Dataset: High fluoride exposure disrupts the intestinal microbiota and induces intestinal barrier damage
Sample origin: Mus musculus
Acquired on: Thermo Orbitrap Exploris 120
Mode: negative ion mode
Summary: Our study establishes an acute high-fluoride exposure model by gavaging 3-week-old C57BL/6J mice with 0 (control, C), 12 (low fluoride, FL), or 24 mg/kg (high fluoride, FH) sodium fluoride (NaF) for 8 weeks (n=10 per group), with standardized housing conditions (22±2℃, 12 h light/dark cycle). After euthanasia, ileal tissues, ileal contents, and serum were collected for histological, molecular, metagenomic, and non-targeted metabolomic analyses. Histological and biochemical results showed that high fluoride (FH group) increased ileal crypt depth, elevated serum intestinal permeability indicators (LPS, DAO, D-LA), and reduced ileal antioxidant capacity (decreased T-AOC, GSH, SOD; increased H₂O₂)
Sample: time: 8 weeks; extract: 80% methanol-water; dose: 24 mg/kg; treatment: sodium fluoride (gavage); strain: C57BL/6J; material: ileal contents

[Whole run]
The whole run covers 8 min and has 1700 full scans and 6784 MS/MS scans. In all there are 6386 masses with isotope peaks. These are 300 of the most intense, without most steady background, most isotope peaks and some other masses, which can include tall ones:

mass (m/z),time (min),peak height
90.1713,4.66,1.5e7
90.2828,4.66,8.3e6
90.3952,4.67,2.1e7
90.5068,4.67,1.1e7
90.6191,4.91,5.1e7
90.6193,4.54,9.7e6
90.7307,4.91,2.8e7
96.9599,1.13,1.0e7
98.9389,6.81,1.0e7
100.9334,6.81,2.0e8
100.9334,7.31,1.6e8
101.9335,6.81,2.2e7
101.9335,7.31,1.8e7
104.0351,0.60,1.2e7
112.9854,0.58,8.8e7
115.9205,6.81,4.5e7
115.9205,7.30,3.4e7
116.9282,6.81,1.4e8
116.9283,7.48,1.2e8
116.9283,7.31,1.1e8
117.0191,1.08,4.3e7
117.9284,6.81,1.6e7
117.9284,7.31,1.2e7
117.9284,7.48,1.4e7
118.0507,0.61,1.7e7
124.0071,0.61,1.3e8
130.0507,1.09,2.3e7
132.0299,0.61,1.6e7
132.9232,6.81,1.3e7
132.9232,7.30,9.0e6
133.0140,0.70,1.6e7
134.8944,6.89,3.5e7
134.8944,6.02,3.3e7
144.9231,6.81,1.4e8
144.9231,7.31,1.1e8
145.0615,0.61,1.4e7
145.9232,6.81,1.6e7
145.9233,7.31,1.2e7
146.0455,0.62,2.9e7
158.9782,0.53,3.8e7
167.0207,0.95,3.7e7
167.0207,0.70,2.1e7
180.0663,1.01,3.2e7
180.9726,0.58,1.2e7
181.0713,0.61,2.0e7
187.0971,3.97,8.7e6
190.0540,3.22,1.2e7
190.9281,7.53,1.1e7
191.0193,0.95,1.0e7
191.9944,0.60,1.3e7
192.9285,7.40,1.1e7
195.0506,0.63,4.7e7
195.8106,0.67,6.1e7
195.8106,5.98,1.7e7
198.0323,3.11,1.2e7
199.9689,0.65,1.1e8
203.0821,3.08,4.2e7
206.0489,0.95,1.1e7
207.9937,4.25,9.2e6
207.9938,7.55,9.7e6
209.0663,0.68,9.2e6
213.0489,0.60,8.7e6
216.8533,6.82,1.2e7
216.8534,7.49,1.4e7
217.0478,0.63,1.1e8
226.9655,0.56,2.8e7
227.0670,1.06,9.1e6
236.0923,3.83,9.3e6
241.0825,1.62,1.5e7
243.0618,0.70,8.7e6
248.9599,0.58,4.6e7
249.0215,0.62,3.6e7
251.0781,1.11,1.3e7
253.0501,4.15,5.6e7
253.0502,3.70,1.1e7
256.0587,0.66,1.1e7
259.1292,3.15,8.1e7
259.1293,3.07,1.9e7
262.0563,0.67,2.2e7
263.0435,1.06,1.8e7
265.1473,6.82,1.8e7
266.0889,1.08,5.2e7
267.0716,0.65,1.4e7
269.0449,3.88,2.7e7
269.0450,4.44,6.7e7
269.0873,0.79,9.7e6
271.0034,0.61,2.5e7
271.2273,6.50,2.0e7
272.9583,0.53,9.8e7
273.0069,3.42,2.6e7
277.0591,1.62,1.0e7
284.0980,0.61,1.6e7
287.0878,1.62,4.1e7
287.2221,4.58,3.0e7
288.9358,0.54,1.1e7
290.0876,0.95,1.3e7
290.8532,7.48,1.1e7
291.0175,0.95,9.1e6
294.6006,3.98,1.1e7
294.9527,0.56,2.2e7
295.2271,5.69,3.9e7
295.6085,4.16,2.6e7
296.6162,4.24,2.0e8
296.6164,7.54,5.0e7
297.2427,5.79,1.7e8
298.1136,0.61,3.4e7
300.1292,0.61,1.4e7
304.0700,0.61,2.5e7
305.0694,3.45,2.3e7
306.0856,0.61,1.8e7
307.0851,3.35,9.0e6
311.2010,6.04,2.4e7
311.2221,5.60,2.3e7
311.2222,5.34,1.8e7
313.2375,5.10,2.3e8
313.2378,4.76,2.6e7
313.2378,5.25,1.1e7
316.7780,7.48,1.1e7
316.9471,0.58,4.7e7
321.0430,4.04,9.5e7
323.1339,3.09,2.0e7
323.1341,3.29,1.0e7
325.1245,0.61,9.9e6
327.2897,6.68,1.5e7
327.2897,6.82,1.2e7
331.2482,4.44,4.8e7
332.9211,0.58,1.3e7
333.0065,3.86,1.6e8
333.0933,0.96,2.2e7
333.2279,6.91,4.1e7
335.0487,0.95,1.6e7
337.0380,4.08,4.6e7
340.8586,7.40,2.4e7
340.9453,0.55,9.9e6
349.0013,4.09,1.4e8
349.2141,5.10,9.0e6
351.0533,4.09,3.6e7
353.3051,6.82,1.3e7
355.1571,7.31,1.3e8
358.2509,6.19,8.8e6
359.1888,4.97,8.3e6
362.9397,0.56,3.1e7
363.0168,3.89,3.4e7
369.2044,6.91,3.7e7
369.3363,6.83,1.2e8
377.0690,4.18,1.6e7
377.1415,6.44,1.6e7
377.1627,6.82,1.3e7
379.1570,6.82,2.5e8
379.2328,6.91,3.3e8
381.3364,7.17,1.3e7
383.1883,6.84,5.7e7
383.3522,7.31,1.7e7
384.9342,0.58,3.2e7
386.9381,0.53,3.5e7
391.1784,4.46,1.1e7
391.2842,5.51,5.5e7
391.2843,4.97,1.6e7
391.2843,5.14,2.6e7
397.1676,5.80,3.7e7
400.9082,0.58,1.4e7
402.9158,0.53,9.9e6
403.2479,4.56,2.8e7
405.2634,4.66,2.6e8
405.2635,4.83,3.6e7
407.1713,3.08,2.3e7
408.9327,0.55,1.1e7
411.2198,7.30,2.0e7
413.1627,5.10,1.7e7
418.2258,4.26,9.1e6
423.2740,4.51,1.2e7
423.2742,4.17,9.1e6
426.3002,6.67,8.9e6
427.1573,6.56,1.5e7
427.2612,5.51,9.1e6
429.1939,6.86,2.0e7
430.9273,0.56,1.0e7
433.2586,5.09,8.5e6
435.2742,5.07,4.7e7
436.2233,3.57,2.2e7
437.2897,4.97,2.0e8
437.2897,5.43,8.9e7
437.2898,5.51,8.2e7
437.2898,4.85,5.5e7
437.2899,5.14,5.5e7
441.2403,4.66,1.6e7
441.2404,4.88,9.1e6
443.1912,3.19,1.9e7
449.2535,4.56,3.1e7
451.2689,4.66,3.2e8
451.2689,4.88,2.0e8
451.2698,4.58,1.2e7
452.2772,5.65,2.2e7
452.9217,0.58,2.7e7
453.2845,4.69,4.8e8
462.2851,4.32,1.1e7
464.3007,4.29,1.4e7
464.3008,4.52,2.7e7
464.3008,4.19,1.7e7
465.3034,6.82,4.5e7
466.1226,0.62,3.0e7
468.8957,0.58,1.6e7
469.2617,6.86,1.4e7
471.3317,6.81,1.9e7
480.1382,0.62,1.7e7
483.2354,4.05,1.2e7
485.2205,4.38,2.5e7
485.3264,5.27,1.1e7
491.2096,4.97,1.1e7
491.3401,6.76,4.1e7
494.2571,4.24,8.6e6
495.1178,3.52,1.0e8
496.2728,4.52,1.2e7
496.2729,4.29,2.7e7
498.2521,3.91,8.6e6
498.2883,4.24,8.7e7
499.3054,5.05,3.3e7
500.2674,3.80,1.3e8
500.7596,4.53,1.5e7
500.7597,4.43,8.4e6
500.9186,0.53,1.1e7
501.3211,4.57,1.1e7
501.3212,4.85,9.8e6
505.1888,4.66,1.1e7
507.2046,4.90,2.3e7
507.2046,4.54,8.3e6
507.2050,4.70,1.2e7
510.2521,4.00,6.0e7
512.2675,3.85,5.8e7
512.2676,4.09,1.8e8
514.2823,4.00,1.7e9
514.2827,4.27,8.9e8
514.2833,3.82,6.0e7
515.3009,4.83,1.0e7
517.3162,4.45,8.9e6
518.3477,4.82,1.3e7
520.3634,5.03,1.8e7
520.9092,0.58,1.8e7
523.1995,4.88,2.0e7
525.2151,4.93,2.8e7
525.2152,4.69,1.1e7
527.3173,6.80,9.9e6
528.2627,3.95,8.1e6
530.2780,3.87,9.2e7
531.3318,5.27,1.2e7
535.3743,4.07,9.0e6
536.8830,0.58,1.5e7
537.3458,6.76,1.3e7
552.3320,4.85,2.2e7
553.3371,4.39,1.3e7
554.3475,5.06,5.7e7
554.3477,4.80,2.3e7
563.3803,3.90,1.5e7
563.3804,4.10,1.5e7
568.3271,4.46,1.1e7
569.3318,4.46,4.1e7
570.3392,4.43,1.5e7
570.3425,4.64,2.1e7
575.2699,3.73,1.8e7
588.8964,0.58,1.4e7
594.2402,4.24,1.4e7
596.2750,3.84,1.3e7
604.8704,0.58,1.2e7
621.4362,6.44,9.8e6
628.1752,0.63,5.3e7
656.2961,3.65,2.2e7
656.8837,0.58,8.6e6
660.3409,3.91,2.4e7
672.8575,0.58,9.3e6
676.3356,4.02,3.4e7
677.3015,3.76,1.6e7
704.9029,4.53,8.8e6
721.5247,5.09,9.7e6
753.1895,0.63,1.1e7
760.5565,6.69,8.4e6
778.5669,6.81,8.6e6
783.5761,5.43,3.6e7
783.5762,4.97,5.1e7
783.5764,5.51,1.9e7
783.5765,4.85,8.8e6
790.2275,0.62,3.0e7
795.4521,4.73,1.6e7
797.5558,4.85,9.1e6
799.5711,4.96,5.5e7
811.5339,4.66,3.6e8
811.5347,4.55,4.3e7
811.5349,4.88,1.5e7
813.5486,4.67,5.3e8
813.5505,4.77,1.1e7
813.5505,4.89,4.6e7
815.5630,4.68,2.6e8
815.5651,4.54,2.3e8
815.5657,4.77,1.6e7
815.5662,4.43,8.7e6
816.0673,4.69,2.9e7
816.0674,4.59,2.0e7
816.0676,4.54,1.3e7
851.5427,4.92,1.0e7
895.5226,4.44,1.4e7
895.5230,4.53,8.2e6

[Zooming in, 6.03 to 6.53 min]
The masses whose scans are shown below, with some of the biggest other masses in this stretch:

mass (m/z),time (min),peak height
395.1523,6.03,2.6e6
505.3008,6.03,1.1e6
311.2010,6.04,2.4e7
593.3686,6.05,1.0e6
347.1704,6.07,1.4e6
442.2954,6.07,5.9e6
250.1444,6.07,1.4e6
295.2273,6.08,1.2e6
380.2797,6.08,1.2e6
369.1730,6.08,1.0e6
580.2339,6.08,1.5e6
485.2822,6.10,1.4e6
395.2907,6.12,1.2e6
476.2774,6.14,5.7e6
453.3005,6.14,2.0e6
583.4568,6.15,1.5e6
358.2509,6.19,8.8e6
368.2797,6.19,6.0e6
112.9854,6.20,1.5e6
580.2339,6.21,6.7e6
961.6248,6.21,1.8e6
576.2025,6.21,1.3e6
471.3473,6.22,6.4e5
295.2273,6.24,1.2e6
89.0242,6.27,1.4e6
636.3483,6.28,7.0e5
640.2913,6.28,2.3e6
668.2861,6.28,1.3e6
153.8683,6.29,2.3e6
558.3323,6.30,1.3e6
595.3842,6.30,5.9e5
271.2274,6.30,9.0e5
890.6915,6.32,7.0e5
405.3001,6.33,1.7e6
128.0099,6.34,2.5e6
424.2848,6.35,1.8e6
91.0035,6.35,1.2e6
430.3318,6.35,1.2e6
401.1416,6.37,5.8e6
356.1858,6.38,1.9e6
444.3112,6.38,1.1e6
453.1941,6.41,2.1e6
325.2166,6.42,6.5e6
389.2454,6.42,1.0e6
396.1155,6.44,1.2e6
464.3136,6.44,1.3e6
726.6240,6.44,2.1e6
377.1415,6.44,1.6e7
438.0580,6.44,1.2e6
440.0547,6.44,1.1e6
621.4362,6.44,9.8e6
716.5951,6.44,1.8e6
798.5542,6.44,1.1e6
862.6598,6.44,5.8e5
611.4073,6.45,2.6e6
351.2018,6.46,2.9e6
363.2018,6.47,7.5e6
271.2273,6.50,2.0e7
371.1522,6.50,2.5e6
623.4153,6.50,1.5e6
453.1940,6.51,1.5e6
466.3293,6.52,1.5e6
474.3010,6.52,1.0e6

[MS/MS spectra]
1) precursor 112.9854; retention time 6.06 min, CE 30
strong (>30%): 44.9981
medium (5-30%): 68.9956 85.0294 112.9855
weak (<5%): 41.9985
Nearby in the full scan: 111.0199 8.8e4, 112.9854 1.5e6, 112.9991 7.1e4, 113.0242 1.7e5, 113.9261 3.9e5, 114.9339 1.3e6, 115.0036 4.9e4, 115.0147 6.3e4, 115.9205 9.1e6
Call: The ion is C2F3O2-. Some main peaks are unassigned, so the spectrum may be mixed.

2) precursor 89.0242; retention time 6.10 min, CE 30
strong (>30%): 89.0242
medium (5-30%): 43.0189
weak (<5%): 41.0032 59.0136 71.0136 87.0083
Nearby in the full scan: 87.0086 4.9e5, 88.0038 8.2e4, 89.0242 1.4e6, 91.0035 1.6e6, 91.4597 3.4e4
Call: The ion is C3H5O3-.
Peak formulas, by exact mass:
  89.0242 = C3H5O3- (precursor)
  71.0136 = C3H3O2- (H2O lost)
  59.0136 = C2H3O2- (CH2O lost)
  43.0189 = C2H3O- (CH2O2 lost)
  41.0032 = C2HO- (CH4O2 lost)

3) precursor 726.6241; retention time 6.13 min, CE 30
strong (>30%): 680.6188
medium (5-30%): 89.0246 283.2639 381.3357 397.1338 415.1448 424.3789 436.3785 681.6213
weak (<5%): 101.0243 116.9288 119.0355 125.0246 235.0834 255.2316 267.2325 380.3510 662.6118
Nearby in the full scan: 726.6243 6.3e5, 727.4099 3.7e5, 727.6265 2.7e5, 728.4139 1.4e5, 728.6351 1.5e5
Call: The ion is C43H84NO7-. Class: Sphingolipids.
Peak formulas, by exact mass:
  680.6188 = C42H82NO5- (CH2O2 lost)
  436.3785 = C27H50NO3-
  424.3789 = C26H50NO3-
  381.3357 = C24H45O3-
  283.2639 = C18H35O2-
  101.0243 = C4H5O3-
  89.0246 = C3H5O3-

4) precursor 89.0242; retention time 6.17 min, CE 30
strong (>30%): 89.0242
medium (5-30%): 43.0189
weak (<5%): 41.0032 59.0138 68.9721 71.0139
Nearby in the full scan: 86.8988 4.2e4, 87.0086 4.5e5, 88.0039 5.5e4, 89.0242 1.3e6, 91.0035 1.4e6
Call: The ion is C3H5O3-. May be an in-source fragment.
Peak formulas, by exact mass:
  89.0242 = C3H5O3- (precursor)
  71.0139 = C3H3O2- (H2O lost)
  59.0138 = C2H3O2- (CH2O lost)
  43.0189 = C2H3O- (CH2O2 lost)
  41.0032 = C2HO- (CH4O2 lost)

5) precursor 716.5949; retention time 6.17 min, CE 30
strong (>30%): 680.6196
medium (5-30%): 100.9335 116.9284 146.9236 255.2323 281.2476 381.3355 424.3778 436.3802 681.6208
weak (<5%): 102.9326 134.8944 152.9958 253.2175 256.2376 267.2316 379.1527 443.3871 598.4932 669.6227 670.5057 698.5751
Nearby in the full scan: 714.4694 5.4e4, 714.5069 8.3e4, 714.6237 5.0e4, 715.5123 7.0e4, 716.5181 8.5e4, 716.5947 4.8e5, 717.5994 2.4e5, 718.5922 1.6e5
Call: [M+Cl]- of Cer 42:1;O4, C42H83NO5.
Peak formulas, by exact mass:
  680.6196 = C42H82NO5- (HCl lost)
  424.3778 = C26H50NO3-
  281.2476 = C18H33O2-
  267.2316 = C17H31O2-
  255.2323 = C16H31O2-

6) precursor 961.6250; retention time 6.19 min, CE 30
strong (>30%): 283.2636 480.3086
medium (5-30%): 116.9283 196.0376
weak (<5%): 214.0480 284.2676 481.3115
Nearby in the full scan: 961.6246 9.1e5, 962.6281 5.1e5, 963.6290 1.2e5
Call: The ion is C46H95N2O14P2-. Class: Glycerophospholipids.
Peak formulas, by exact mass:
  480.3086 = C23H47NO7P-
  283.2636 = C18H35O2-
  196.0376 = C5H11NO5P-

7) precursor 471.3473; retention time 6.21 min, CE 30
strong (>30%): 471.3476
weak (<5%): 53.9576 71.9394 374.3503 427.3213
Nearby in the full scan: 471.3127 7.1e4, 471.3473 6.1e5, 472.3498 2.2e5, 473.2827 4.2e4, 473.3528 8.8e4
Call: The ion is C30H47O4-.
Peak formulas, by exact mass:
  471.3476 = C30H47O4- (precursor)
  427.3213 = C28H43O3- (C2H4O lost)

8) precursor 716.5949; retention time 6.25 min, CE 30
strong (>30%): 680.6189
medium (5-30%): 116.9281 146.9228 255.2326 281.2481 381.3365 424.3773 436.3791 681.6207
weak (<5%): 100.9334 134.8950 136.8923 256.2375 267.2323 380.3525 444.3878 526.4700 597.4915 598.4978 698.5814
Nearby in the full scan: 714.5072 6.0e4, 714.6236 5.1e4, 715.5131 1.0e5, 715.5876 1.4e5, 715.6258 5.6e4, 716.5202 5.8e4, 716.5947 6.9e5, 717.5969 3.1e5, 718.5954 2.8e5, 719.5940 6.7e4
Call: [M+Cl]- of Cer 42:1;O4, C42H83NO5.
Peak formulas, by exact mass:
  680.6189 = C42H82NO5- (HCl lost)
  381.3365 = C24H45O3-
  281.2481 = C18H33O2-
  255.2326 = C16H31O2-

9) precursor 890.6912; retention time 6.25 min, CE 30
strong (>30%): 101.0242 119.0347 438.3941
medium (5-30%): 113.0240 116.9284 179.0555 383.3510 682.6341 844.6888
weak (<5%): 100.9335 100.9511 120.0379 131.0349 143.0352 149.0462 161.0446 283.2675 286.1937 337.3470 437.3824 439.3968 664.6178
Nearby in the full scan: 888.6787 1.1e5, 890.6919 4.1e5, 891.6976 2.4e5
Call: The ion is C49H96NO12-.
Peak formulas, by exact mass:
  844.6888 = C48H94NO10- (CH2O2 lost)
  682.6341 = C42H84NO5-
  438.3941 = C27H52NO3-
  337.3470 = C23H45O-
  179.0555 = C6H11O6-
  119.0347 = C4H7O4-
  113.0240 = C5H5O3-
  101.0242 = C4H5O3-

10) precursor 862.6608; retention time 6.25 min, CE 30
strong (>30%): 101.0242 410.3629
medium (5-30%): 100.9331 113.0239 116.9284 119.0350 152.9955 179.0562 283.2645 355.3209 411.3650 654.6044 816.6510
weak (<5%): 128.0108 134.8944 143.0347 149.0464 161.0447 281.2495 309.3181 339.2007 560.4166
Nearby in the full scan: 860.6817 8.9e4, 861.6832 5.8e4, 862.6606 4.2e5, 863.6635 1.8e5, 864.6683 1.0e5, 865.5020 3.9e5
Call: [M+HCOO]- of HexCer 40:0;O4, C46H91NO10.
Peak formulas, by exact mass:
  654.6044 = C40H80NO5-
  410.3629 = C25H48NO3-
  355.3209 = C22H43O3-
  283.2645 = C18H35O2-
  179.0562 = C6H11O6-
  143.0347 = C6H7O4-
  119.0350 = C4H7O4-
  113.0239 = C5H5O3-
  101.0242 = C4H5O3-

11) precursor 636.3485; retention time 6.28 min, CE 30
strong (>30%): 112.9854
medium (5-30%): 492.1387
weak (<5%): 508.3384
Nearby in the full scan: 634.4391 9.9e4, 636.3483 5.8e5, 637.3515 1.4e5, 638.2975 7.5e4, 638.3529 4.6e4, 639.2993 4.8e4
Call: Best ion formula, uncertain: C28H56NNaO11P-. This ion alone may not settle the call.
Peak formulas, by exact mass:
  112.9854 = C2H2NaO4-

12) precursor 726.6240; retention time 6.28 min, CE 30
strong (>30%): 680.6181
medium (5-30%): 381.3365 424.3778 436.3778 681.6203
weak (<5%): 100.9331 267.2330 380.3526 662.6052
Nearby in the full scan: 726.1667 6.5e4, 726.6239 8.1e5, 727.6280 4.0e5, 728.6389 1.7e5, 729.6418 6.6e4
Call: Elutes with scan 5, and the two masses fit one molecule, C42H83NO5, as [M+Cl]- there and [M+HCOO]- here. So this ion is probably C43H84NO7-.
Peak formulas, by exact mass:
  680.6181 = C42H82NO5- (CH2O2 lost)
  436.3778 = C27H50NO3-
  424.3778 = C26H50NO3-
  381.3365 = C24H45O3-

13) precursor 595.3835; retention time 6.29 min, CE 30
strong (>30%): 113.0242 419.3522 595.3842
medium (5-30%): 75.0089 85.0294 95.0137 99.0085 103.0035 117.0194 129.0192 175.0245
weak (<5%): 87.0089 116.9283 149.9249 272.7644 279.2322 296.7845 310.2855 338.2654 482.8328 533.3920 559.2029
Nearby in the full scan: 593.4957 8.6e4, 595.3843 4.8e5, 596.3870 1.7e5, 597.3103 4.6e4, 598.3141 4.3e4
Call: Best ion formula, uncertain: C33H55O9-.
Peak formulas, by exact mass:
  595.3842 = C33H55O9- (precursor)
  419.3522 = C27H47O3- (C6H8O6 lost)
  175.0245 = C6H7O6-
  129.0192 = C5H5O4-
  117.0194 = C4H5O4-
  113.0242 = C5H5O3-
  103.0035 = C3H3O4-
  99.0085 = C4H3O3-
  95.0137 = C5H3O2-
  87.0089 = C3H3O3-
  85.0294 = C4H5O2-
  75.0089 = C2H3O3-

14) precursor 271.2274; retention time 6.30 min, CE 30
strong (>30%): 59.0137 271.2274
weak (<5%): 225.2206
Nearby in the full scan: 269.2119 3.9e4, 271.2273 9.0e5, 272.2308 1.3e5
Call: The ion is C16H31O3-.
Peak formulas, by exact mass:
  271.2274 = C16H31O3- (precursor)
  59.0137 = C2H3O2-

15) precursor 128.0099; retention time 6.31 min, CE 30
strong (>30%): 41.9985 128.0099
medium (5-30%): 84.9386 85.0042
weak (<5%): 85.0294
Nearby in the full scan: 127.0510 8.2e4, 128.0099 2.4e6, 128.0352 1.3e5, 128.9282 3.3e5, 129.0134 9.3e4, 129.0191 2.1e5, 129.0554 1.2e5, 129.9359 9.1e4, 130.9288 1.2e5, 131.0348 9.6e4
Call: The ion is C3H2N3O3-.
Peak formulas, by exact mass:
  128.0099 = C3H2N3O3- (precursor)
  85.0042 = C2HN2O2- (HNCO lost)
  41.9985 = CNO- (C2H2N2O2 lost)

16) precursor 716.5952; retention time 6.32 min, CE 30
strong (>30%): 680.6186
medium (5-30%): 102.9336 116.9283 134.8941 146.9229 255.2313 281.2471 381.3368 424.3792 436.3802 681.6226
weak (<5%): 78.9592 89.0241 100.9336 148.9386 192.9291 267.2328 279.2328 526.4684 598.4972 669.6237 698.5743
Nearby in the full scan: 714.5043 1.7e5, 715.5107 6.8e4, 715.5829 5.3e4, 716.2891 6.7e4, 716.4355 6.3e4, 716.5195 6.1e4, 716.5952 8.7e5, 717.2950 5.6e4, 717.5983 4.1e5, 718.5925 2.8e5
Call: [M+Cl]- of Cer 42:1;O4, C42H83NO5.
Peak formulas, by exact mass:
  680.6186 = C42H82NO5- (HCl lost)
  424.3792 = C26H50NO3-
  381.3368 = C24H45O3-
  281.2471 = C18H33O2-

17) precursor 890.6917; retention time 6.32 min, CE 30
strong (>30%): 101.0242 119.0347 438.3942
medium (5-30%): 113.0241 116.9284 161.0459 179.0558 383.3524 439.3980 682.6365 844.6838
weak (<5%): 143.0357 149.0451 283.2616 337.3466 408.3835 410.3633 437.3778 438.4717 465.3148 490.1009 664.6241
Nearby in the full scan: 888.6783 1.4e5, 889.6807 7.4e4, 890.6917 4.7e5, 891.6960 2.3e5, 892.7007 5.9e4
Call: The ion is C49H96NO12-.
Peak formulas, by exact mass:
  438.3942 = C27H52NO3-
  437.3778 = C31H49O-
  383.3524 = C24H47O3-
  337.3466 = C23H45O-
  179.0558 = C6H11O6-
  161.0459 = C6H9O5-
  149.0451 = C5H9O5-
  119.0347 = C4H7O4-
  113.0241 = C5H5O3-
  101.0242 = C4H5O3-

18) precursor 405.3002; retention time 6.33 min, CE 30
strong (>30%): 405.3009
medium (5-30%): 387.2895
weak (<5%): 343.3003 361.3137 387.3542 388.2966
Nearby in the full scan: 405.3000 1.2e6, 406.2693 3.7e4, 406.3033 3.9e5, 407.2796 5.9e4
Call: C25H41O4-; most likely C25H42O4 as [M-H]-. No structure assigned.
Peak formulas, by exact mass:
  405.3009 = C25H41O4- (precursor)
  387.2895 = C25H39O3- (H2O lost)
  343.3003 = C24H39O- (CH2O3 lost)

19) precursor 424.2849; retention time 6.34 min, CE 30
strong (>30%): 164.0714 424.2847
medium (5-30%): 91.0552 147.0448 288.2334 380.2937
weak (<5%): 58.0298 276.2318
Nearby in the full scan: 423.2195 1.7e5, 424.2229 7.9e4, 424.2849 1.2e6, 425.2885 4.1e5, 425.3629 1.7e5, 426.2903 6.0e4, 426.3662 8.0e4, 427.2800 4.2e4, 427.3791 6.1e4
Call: The ion is C27H38NO3-. Class: Carboxylic acids and derivatives.
Peak formulas, by exact mass:
  424.2847 = C27H38NO3- (precursor)
  288.2334 = C19H30NO- (C8H8O2 lost)
  164.0714 = C9H10NO2-
  147.0448 = C9H7O2-
  91.0552 = C7H7-

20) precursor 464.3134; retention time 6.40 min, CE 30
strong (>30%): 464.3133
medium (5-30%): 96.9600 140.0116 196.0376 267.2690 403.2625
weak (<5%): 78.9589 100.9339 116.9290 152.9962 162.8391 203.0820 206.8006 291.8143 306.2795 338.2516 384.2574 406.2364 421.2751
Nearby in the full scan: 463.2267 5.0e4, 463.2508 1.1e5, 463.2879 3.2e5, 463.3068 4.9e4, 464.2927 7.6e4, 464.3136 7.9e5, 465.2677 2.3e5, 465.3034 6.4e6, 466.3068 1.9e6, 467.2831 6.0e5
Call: The ion is C23H47NO6P-. Class: Glycerophospholipids.
Peak formulas, by exact mass:
  464.3133 = C23H47NO6P- (precursor)
  406.2364 = C19H37NO6P- (C4H10 lost)
  306.2795 = C20H36NO-
  267.2690 = C18H35O- (C5H12NO5P lost)
  196.0376 = C5H11NO5P-
  140.0116 = C2H7NO4P-
  78.9589 = O3P-

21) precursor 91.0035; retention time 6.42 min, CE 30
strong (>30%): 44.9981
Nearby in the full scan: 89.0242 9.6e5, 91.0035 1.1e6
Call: The ion is C2H3O4-. This scan alone may not settle the call.
Peak formulas, by exact mass:
  44.9981 = CHO2- (CH2O2 lost)

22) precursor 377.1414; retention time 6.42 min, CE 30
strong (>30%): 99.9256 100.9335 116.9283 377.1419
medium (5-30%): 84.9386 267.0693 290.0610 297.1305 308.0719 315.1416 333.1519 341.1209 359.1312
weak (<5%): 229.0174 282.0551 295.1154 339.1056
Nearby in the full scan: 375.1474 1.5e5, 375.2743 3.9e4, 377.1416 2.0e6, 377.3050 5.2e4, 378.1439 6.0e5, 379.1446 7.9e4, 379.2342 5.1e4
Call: Precursor loses H2O to 359.1312, 2 H2O to 341.1209, CO2 to 333.1519.

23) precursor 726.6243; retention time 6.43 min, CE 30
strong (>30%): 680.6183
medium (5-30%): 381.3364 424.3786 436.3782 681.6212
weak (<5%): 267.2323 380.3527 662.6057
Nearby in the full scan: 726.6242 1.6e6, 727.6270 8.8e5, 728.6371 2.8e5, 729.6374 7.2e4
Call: This mass peaks at the same time as that of scan 5, and together they fit one molecule, C42H83NO5, as [M+Cl]- there and [M+HCOO]- here. That would make the ion C43H84NO7-.
Peak formulas, by exact mass:
  680.6183 = C42H82NO5- (CH2O2 lost)
  436.3782 = C27H50NO3-
  424.3786 = C26H50NO3-
  381.3364 = C24H45O3-

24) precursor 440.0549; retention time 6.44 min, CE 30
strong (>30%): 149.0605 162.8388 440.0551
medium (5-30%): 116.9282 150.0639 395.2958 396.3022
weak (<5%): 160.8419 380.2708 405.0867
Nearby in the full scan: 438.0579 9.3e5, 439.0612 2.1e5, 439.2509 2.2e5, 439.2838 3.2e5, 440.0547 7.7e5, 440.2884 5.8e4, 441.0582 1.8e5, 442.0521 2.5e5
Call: Likely inorganic or metal-containing ion. This scan alone may not settle the call.

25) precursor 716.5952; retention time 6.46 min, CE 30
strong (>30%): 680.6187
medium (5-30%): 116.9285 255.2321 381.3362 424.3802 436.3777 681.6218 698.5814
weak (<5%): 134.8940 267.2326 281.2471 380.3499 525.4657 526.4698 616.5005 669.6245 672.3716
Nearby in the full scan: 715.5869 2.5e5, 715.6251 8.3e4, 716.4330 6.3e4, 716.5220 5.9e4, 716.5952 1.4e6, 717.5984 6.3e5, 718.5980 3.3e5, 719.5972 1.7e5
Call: [M+Cl]- of Cer 42:1;O4, C42H83NO5.
Peak formulas, by exact mass:
  680.6187 = C42H82NO5- (HCl lost)
  381.3362 = C24H45O3-
  255.2321 = C16H31O2-

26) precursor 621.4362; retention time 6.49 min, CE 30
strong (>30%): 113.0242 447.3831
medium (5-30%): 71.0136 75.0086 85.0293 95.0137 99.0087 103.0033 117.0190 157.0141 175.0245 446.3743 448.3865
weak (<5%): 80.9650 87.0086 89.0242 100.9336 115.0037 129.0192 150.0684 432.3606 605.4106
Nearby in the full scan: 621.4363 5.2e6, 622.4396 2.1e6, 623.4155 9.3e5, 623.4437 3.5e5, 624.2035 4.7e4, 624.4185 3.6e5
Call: C36H61O8-; most likely C36H62O8 as [M-H]-. No structure assigned.
Peak formulas, by exact mass:
  447.3831 = C29H51O3- (C7H10O5 lost)
  446.3743 = C29H50O3-•
  175.0245 = C6H7O6-
  157.0141 = C6H5O5-
  129.0192 = C5H5O4-
  117.0190 = C4H5O4-
  113.0242 = C5H5O3-
  103.0033 = C3H3O4-
  99.0087 = C4H3O3-
  95.0137 = C5H3O2-
  87.0086 = C3H3O3-
  85.0293 = C4H5O2-
  75.0086 = C2H3O3-
  71.0136 = C3H3O2-

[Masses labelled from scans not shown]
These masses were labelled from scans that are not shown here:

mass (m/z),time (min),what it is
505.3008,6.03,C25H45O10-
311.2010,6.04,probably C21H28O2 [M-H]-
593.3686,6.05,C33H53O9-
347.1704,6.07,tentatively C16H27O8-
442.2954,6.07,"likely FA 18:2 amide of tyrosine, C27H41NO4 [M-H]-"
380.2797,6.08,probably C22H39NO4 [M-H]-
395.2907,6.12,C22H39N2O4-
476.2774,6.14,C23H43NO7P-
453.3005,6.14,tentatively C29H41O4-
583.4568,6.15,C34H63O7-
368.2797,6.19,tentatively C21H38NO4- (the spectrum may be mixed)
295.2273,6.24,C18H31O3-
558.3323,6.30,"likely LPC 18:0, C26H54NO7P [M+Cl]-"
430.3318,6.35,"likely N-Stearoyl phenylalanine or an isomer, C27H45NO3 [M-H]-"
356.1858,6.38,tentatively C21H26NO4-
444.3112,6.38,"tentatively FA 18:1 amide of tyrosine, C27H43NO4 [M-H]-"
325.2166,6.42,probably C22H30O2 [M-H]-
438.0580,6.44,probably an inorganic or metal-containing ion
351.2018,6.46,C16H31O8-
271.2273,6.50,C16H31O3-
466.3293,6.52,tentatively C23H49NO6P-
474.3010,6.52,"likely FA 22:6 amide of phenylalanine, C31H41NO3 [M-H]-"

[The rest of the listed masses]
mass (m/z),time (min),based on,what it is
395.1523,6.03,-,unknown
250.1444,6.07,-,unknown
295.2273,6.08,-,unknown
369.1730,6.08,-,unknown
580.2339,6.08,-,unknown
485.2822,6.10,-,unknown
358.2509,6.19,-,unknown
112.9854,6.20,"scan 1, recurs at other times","probably C2F3O2- (the spectrum may be mixed) (perhaps background, or a peak's tail)"
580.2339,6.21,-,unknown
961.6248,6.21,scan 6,C46H95N2O14P2-
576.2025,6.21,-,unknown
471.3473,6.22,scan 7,C30H47O4-
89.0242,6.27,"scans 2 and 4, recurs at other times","C3H5O3- (perhaps background, or a peak's tail)"
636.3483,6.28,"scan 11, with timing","tentatively C28H56NNaO11P-, though it may just be [M+CF3COO]- of the molecule that gives 558.3323 (likely LPC 18:0)"
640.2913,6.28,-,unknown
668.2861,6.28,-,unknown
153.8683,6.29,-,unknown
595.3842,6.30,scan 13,tentatively C33H55O9-
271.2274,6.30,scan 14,C16H31O3-
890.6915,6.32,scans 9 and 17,C49H96NO12-
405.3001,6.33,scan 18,probably C25H42O4 [M-H]-
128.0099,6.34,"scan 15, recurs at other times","C3H2N3O3- (perhaps background, or a peak's tail)"
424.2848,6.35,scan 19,C27H38NO3-
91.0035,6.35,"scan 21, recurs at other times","probably C2H3O4- (perhaps background, or a peak's tail)"
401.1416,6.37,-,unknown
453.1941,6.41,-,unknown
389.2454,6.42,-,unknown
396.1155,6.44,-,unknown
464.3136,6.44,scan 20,C23H47NO6P-
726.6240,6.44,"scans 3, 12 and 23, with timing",probably [M+HCOO]- of the molecule that gives 716.5951 (Cer 42:1;O4)
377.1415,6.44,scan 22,unknown
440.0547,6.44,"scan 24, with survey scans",probably an isotope peak of 438.0580
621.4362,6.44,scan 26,probably C36H62O8 [M-H]-
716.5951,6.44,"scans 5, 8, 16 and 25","Cer 42:1;O4, C42H83NO5 [M+Cl]-"
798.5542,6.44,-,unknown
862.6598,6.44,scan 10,"HexCer 40:0;O4, C46H91NO10 [M+HCOO]-"
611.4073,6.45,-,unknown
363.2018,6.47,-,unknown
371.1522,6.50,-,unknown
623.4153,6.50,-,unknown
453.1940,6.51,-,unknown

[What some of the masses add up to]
- At 6.44 min, 2 masses probably come from one molecule, Cer 42:1;O4 (C42H83NO5): 716.5951 [M+Cl]- and 726.6240 [M+HCOO]-.